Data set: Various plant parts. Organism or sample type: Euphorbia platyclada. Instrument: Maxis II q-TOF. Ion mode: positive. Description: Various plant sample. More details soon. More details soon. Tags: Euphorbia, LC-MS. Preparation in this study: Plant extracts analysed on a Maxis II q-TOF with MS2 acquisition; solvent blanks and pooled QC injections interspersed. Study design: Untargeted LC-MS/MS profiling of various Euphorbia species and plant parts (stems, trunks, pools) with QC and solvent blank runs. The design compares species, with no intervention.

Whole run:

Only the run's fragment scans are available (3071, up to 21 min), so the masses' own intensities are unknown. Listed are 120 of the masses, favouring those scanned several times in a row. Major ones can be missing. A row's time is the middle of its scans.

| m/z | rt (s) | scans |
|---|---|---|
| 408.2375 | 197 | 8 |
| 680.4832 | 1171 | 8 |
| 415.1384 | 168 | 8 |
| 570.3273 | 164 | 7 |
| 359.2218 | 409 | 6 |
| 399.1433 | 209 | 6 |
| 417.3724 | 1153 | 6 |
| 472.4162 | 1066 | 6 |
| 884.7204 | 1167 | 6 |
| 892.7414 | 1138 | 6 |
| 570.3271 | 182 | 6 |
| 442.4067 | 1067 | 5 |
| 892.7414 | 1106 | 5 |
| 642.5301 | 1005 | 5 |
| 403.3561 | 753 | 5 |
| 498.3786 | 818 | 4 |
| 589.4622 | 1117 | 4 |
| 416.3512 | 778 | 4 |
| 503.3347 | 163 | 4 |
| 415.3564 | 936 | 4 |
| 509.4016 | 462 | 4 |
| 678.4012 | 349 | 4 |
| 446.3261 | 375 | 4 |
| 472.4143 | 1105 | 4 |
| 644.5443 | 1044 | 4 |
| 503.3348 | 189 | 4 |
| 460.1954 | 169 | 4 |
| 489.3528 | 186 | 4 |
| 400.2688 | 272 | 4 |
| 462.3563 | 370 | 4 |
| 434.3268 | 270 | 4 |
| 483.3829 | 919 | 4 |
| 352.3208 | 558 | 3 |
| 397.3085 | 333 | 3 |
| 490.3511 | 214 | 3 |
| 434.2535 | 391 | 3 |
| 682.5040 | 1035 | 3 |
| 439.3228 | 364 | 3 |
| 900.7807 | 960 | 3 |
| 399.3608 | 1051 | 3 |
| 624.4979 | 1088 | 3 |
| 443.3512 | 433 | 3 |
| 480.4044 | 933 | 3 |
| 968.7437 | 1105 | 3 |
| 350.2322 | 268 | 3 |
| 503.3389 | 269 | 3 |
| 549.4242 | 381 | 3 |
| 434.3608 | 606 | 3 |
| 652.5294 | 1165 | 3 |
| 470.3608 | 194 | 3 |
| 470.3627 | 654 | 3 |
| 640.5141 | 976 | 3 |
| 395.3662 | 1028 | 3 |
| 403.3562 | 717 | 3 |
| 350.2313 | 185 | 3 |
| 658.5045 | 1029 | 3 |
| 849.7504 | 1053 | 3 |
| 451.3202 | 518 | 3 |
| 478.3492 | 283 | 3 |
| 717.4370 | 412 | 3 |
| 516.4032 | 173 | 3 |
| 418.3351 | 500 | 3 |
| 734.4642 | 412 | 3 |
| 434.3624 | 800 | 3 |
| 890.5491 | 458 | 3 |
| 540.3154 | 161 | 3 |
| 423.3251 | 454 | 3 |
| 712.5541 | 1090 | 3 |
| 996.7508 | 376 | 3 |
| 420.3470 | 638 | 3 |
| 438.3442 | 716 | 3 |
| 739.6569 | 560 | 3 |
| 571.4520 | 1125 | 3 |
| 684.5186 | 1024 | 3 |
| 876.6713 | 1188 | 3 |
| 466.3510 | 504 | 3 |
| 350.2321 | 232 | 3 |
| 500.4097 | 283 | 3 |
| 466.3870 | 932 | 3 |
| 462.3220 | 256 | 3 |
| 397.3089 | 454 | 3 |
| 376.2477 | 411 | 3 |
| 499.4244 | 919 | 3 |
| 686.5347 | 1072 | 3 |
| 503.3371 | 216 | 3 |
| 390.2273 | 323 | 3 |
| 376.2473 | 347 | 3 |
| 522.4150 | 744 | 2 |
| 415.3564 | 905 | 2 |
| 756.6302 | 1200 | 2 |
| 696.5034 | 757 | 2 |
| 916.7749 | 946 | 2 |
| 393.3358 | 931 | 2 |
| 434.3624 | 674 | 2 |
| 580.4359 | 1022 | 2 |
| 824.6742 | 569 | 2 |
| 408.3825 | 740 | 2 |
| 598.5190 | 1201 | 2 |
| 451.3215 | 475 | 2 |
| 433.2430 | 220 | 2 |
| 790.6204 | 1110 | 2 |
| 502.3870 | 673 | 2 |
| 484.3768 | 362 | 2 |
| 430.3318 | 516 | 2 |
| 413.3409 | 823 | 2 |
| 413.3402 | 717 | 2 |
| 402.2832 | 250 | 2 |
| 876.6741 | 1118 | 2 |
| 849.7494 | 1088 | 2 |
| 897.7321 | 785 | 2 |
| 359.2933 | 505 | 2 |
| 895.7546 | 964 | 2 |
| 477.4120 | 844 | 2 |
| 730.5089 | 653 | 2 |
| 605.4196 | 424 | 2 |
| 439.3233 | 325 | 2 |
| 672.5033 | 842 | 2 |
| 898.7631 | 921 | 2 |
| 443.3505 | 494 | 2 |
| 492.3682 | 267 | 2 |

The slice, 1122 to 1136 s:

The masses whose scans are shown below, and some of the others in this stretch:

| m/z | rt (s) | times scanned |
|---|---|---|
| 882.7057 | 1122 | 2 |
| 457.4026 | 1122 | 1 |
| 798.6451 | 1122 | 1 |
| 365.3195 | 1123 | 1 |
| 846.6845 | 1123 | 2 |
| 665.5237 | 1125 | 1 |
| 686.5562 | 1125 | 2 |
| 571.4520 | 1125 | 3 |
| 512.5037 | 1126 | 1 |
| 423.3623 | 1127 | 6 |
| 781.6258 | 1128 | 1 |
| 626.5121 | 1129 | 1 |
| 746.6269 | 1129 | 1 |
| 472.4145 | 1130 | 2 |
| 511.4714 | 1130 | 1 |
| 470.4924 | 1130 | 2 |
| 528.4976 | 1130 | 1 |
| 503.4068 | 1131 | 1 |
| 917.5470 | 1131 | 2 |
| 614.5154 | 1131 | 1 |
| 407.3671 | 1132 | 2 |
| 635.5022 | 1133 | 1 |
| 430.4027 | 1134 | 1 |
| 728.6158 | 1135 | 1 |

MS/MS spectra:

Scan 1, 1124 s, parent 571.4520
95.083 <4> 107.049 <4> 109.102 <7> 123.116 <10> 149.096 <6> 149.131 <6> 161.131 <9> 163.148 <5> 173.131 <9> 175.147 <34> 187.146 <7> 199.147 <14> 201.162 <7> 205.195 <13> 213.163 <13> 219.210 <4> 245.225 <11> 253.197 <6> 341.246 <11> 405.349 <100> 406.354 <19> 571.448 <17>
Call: Small ions: 109.102 C8H13+. Candidate ion formulas, none certain: C40H59O2+, score 0.43.

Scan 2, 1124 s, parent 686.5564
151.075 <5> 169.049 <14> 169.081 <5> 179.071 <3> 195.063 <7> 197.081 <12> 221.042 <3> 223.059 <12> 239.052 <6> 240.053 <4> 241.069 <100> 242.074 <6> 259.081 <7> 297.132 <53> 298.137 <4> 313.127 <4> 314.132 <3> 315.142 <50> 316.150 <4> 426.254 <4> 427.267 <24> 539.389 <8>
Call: Ion formula probably C39H76NO8+.
Peaks:
  151.075 = C9H11O2+
  169.049 = C8H9O4+
  195.063 = C10H11O4+
  197.081 = C10H13O4+
  223.059 = C11H11O5+
  239.052 = C11H11O6+
  241.069 = C11H13O6+
  259.081 = C11H15O7+
  297.132 = C15H21O6+
  315.142 = C15H23O7+

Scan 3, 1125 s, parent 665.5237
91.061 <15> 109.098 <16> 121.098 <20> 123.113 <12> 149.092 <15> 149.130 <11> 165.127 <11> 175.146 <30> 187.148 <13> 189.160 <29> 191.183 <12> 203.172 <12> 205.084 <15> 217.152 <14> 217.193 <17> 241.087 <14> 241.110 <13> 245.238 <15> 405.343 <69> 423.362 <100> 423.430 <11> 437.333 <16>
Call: Not annotated.

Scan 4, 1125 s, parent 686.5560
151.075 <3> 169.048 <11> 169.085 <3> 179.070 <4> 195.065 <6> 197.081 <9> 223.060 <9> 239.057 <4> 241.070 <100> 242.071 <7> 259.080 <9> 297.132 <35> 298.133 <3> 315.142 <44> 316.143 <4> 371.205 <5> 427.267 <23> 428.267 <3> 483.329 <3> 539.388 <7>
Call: Ion formula probably C39H76NO8+.
Peaks:
  169.048 = C8H9O4+
  195.065 = C10H11O4+
  197.081 = C10H13O4+
  223.060 = C11H11O5+
  241.070 = C11H13O6+
  259.080 = C11H15O7+
  297.132 = C15H21O6+
  315.142 = C15H23O7+
  371.205 = C19H31O7+

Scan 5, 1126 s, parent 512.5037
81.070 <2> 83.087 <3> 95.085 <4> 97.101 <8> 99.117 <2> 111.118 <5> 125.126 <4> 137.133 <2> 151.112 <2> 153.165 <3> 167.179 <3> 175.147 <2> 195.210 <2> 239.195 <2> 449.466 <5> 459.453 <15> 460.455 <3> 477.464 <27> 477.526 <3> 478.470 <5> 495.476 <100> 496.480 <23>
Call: The ion is C32H66NO3+.
Peaks:
  97.101 = C7H13+
  111.118 = C8H15+
  449.466 = C31H61O+
  459.453 = C32H59O+
  477.464 = C32H61O2+
  495.476 = C32H63O3+

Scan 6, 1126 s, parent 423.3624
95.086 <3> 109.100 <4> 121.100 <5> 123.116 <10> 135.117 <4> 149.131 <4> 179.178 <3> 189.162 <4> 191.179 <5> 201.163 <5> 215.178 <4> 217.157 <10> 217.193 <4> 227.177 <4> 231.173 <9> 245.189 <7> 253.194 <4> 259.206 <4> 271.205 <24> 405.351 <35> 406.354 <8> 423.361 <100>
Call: The ion is C30H47O+.
Peaks:
  95.086 = C7H11+
  109.100 = C8H13+
  123.116 = C9H15+
  135.117 = C10H15+
  179.178 = C13H23+
  201.163 = C15H21+
  215.178 = C16H23+
  217.157 = C15H21O+
  227.177 = C17H23+
  231.173 = C16H23O+
  245.189 = C17H25O+
  253.194 = C19H25+
  259.206 = C18H27O+
  271.205 = C19H27O+
  405.351 = C30H45+
  423.361 = C30H47O+ precursor

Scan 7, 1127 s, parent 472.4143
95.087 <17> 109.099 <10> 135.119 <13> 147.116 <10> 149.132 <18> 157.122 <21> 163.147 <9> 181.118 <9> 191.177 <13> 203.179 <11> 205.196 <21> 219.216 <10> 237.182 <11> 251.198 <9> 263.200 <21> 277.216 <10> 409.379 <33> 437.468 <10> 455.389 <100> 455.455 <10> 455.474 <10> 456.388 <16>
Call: Ion formula probably C31H54NO2+.
Peaks:
  95.087 = C7H11+
  147.116 = C11H15+
  157.122 = C9H17O2+
  163.147 = C12H19+
  251.198 = C16H27O2+
  263.200 = C17H27O2+
  277.216 = C18H29O2+
  409.379 = C30H49+
  455.389 = C31H51O2+

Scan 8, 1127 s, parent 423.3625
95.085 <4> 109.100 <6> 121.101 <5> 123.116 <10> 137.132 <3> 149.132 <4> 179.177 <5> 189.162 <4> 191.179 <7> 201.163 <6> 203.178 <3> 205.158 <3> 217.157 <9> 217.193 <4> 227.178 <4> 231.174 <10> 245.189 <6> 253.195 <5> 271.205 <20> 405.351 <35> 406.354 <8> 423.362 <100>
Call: The ion is C30H47O+.
Peaks:
  95.085 = C7H11+
  109.100 = C8H13+
  123.116 = C9H15+
  179.177 = C13H23+
  201.163 = C15H21+
  205.158 = C14H21O+
  217.157 = C15H21O+
  227.178 = C17H23+
  231.174 = C16H23O+
  245.189 = C17H25O+
  253.195 = C19H25+
  271.205 = C19H27O+
  405.351 = C30H45+
  423.362 = C30H47O+ precursor

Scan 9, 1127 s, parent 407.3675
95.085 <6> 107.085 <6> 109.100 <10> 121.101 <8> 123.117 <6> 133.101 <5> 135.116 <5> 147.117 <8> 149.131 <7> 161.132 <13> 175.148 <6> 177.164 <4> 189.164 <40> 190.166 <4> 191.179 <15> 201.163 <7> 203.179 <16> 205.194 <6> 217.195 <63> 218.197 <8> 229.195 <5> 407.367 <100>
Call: The ion is C30H47+. Possibly formed in the source.
Peaks:
  95.085 = C7H11+
  107.085 = C8H11+
  109.100 = C8H13+
  123.117 = C9H15+
  135.116 = C10H15+
  147.117 = C11H15+
  175.148 = C13H19+
  201.163 = C15H21+
  229.195 = C17H25+
  407.367 = C30H47+ precursor

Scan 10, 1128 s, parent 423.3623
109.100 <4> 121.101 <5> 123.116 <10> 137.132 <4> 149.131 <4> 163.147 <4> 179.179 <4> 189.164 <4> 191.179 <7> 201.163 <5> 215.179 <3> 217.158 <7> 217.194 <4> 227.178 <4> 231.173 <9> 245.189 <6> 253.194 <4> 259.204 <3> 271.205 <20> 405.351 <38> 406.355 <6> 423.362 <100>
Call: The ion is C30H47O+.
Peaks:
  109.100 = C8H13+
  123.116 = C9H15+
  163.147 = C12H19+
  179.179 = C13H23+
  201.163 = C15H21+
  215.179 = C16H23+
  217.158 = C15H21O+
  227.178 = C17H23+
  231.173 = C16H23O+
  245.189 = C17H25O+
  253.194 = C19H25+
  259.204 = C18H27O+
  271.205 = C19H27O+
  405.351 = C30H45+
  423.362 = C30H47O+ precursor

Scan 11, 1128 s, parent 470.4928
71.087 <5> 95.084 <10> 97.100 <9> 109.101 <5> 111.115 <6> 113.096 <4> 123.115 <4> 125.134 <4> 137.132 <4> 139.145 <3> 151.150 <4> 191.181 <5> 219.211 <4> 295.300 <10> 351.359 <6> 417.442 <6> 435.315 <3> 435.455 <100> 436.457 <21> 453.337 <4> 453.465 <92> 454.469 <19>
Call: C30H64NO2+; most likely C30H60O2 as [M+NH4]+. No structure assigned. Class: Fatty Acyls.
Peaks:
  71.087 = C5H11+
  95.084 = C7H11+
  97.100 = C7H13+
  109.101 = C8H13+
  111.115 = C8H15+
  151.150 = C11H19+
  417.442 = C30H57+
  435.455 = C30H59O+
  453.465 = C30H61O2+

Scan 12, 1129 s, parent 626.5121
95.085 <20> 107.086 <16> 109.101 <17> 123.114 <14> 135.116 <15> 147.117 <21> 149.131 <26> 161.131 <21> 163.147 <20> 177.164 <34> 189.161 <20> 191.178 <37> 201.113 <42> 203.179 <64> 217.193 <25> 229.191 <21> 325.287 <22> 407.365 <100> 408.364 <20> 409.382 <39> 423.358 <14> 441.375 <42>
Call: The ion is C40H68NO4+.
Peaks:
  95.085 = C7H11+
  107.086 = C8H11+
  109.101 = C8H13+
  135.116 = C10H15+
  147.117 = C11H15+
  163.147 = C12H19+
  201.113 = C10H17O4+
  325.287 = C24H37+
  407.365 = C30H47+
  408.364 = C29H46N+
  409.382 = C30H49+
  423.358 = C30H47O+
  441.375 = C30H49O2+

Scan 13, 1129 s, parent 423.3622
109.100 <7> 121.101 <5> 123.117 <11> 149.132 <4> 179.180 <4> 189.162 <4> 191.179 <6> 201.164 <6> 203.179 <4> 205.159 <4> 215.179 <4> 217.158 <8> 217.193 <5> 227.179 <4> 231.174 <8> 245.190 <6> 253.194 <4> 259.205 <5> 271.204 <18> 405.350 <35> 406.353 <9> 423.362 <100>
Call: The ion is C30H47O+.
Peaks:
  109.100 = C8H13+
  123.117 = C9H15+
  179.180 = C13H23+
  201.164 = C15H21+
  205.159 = C14H21O+
  215.179 = C16H23+
  217.158 = C15H21O+
  227.179 = C17H23+
  231.174 = C16H23O+
  245.190 = C17H25O+
  253.194 = C19H25+
  259.205 = C18H27O+
  271.204 = C19H27O+
  405.350 = C30H45+
  423.362 = C30H47O+ precursor

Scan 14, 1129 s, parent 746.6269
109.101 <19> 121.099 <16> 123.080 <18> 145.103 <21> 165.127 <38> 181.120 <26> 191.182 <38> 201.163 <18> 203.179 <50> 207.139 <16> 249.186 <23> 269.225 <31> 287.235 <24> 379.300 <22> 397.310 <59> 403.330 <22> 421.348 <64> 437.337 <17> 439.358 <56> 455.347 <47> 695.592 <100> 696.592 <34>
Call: The ion is C46H84NO6+.
Peaks:
  109.101 = C8H13+
  123.080 = C8H11O+
  165.127 = C11H17O+
  181.120 = C11H17O2+
  201.163 = C15H21+
  207.139 = C13H19O2+
  249.186 = C16H25O2+
  269.225 = C20H29+
  287.235 = C20H31O+
  379.300 = C27H39O+
  397.310 = C27H41O2+
  421.348 = C23H49O6+
  696.592 = C45H78NO4+

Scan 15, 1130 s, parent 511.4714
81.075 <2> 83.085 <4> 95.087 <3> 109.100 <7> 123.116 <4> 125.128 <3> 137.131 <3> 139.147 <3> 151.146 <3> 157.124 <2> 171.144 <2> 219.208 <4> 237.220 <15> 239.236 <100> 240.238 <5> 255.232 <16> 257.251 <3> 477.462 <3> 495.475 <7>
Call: Ion formula probably C32H63O4+. Class: Fatty Acyls.
Peaks:
  83.085 = C6H11+
  109.100 = C8H13+
  123.116 = C9H15+
  237.220 = C16H29O+
  239.236 = C16H31O+
  255.232 = C16H31O2+

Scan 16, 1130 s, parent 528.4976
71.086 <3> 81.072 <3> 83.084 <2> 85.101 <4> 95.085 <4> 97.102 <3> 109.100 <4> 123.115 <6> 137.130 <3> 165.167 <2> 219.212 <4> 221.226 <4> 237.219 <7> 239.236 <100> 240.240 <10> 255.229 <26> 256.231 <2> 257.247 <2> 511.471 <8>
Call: C32H66NO4+; most likely C32H62O4 as [M+NH4]+. No structure assigned. Class: Fatty Acyls.
Chance of each structure for C32H62O4 [M+NH4]+:
  0.13 9-hexadecanoyloxyhexadecanoic acid, CCCCCCCCCCCCCCCC(=O)OC(CCCCCCC)CCCCCCCC(=O)O
  0.08 15-hexadecanoyloxyhexadecanoic acid, CCCCCCCCCCCCCCCC(=O)OC(C)CCCCCCCCCCCCCC(=O)O
  0.06 16-hexadecanoyloxyhexadecanoic acid, CCCCCCCCCCCCCCCC(=O)OCCCCCCCCCCCCCCCC(=O)O
  0.05 3-hexadecanoyloxyhexadecanoic acid, CCCCCCCCCCCCCCCC(=O)OC(CCCCCCCCCCCCC)CC(=O)O
  0.04 2-hexadecanoyloxyhexadecanoic acid, CCCCCCCCCCCCCCCC(=O)OC(CCCCCCCCCCCCCC)C(=O)O
  0.64 not listed
Peaks:
  85.101 = C6H13+
  95.085 = C7H11+
  109.100 = C8H13+
  123.115 = C9H15+
  237.219 = C16H29O+
  239.236 = C16H31O+
  255.229 = C16H31O2+
  511.471 = C32H63O4+

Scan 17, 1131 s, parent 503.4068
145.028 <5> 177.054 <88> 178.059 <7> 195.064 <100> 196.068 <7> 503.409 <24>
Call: The ion is C32H55O4+. Class: Cinnamic acids and derivatives.
Peaks:
  145.028 = C9H5O2+
  177.054 = C10H9O3+
  195.064 = C10H11O4+
  503.409 = C32H55O4+ precursor

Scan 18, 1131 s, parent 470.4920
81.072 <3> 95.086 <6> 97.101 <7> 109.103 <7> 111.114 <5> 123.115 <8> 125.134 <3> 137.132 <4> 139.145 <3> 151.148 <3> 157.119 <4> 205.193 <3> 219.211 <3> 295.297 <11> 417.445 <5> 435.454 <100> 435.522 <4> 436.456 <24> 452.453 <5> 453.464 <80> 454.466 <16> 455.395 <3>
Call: C30H64NO2+; most likely C30H60O2 as [M+NH4]+. No structure assigned. Class: Fatty Acyls.
Peaks:
  95.086 = C7H11+
  97.101 = C7H13+
  109.103 = C8H13+
  123.115 = C9H15+
  417.445 = C30H57+
  435.454 = C30H59O+
  453.464 = C30H61O2+

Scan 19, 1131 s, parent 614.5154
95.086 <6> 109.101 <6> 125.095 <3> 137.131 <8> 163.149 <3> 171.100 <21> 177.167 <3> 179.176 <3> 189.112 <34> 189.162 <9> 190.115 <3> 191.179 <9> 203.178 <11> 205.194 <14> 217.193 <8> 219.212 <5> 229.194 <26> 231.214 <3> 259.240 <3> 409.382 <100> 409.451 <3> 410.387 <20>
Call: C39H68NO4+; most likely C39H64O4 as [M+NH4]+. No structure assigned. Class: Prenol lipids.
Peaks:
  95.086 = C7H11+
  109.101 = C8H13+
  171.100 = C9H15O3+
  189.112 = C9H17O4+
  219.212 = C16H27+
  229.194 = C17H25+
  409.382 = C30H49+

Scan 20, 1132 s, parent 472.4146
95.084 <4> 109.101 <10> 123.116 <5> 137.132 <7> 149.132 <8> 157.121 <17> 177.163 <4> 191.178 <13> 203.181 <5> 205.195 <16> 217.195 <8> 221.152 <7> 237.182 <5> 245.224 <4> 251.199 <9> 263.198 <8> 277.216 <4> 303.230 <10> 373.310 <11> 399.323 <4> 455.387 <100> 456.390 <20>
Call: Ion formula probably C31H54NO2+.
Peaks:
  109.101 = C8H13+
  123.116 = C9H15+
  157.121 = C9H17O2+
  221.152 = C14H21O2+
  237.182 = C15H25O2+
  251.199 = C16H27O2+
  263.198 = C17H27O2+
  277.216 = C18H29O2+
  303.230 = C20H31O2+
  373.310 = C25H41O2+
  399.323 = C27H43O2+
  455.387 = C31H51O2+

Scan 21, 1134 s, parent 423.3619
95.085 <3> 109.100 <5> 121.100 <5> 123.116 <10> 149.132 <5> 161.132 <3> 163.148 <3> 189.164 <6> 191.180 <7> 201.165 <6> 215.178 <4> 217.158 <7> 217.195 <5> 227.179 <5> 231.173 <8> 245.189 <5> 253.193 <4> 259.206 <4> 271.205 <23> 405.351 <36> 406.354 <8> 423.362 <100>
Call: The ion is C30H47O+.
Peaks:
  95.085 = C7H11+
  109.100 = C8H13+
  123.116 = C9H15+
  163.148 = C12H19+
  201.165 = C15H21+
  215.178 = C16H23+
  217.158 = C15H21O+
  227.179 = C17H23+
  231.173 = C16H23O+
  245.189 = C17H25O+
  253.193 = C19H25+
  259.206 = C18H27O+
  271.205 = C19H27O+
  405.351 = C30H45+
  423.362 = C30H47O+ precursor

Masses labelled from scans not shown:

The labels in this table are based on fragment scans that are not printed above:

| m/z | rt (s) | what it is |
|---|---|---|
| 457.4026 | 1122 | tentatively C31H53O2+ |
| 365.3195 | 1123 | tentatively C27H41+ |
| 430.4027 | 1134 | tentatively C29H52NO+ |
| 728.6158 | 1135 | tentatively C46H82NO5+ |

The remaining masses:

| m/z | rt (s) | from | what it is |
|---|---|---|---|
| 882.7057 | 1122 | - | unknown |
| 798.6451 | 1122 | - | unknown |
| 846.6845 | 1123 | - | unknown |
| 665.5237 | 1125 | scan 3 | unknown |
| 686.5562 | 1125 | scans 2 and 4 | tentatively C39H76NO8+ |
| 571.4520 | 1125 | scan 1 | unknown |
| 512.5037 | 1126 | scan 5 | C32H66NO3+ |
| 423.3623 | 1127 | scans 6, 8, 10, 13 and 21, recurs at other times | C30H47O+ (perhaps background, or a peak's tail) |
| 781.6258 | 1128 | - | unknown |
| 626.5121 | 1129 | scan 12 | C40H68NO4+ |
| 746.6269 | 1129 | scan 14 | C46H84NO6+ |
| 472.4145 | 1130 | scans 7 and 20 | tentatively C31H54NO2+ |
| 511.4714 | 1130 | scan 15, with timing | probably [M+H]+ of the molecule that gives 528.4976 (C32H62O4) |
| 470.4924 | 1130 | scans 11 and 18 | probably C30H60O2 [M+NH4]+ |
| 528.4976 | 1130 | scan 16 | probably C32H62O4 [M+NH4]+ |
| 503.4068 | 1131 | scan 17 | C32H55O4+ |
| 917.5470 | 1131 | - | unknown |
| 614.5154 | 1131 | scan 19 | probably C39H64O4 [M+NH4]+ |
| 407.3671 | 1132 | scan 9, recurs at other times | C30H47+ (perhaps background, or a peak's tail) |
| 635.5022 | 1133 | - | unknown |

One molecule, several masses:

- At 1130 s, 2 masses probably come from one molecule, C32H62O4: 528.4976 [M+NH4]+ and 511.4714 [M+H]+.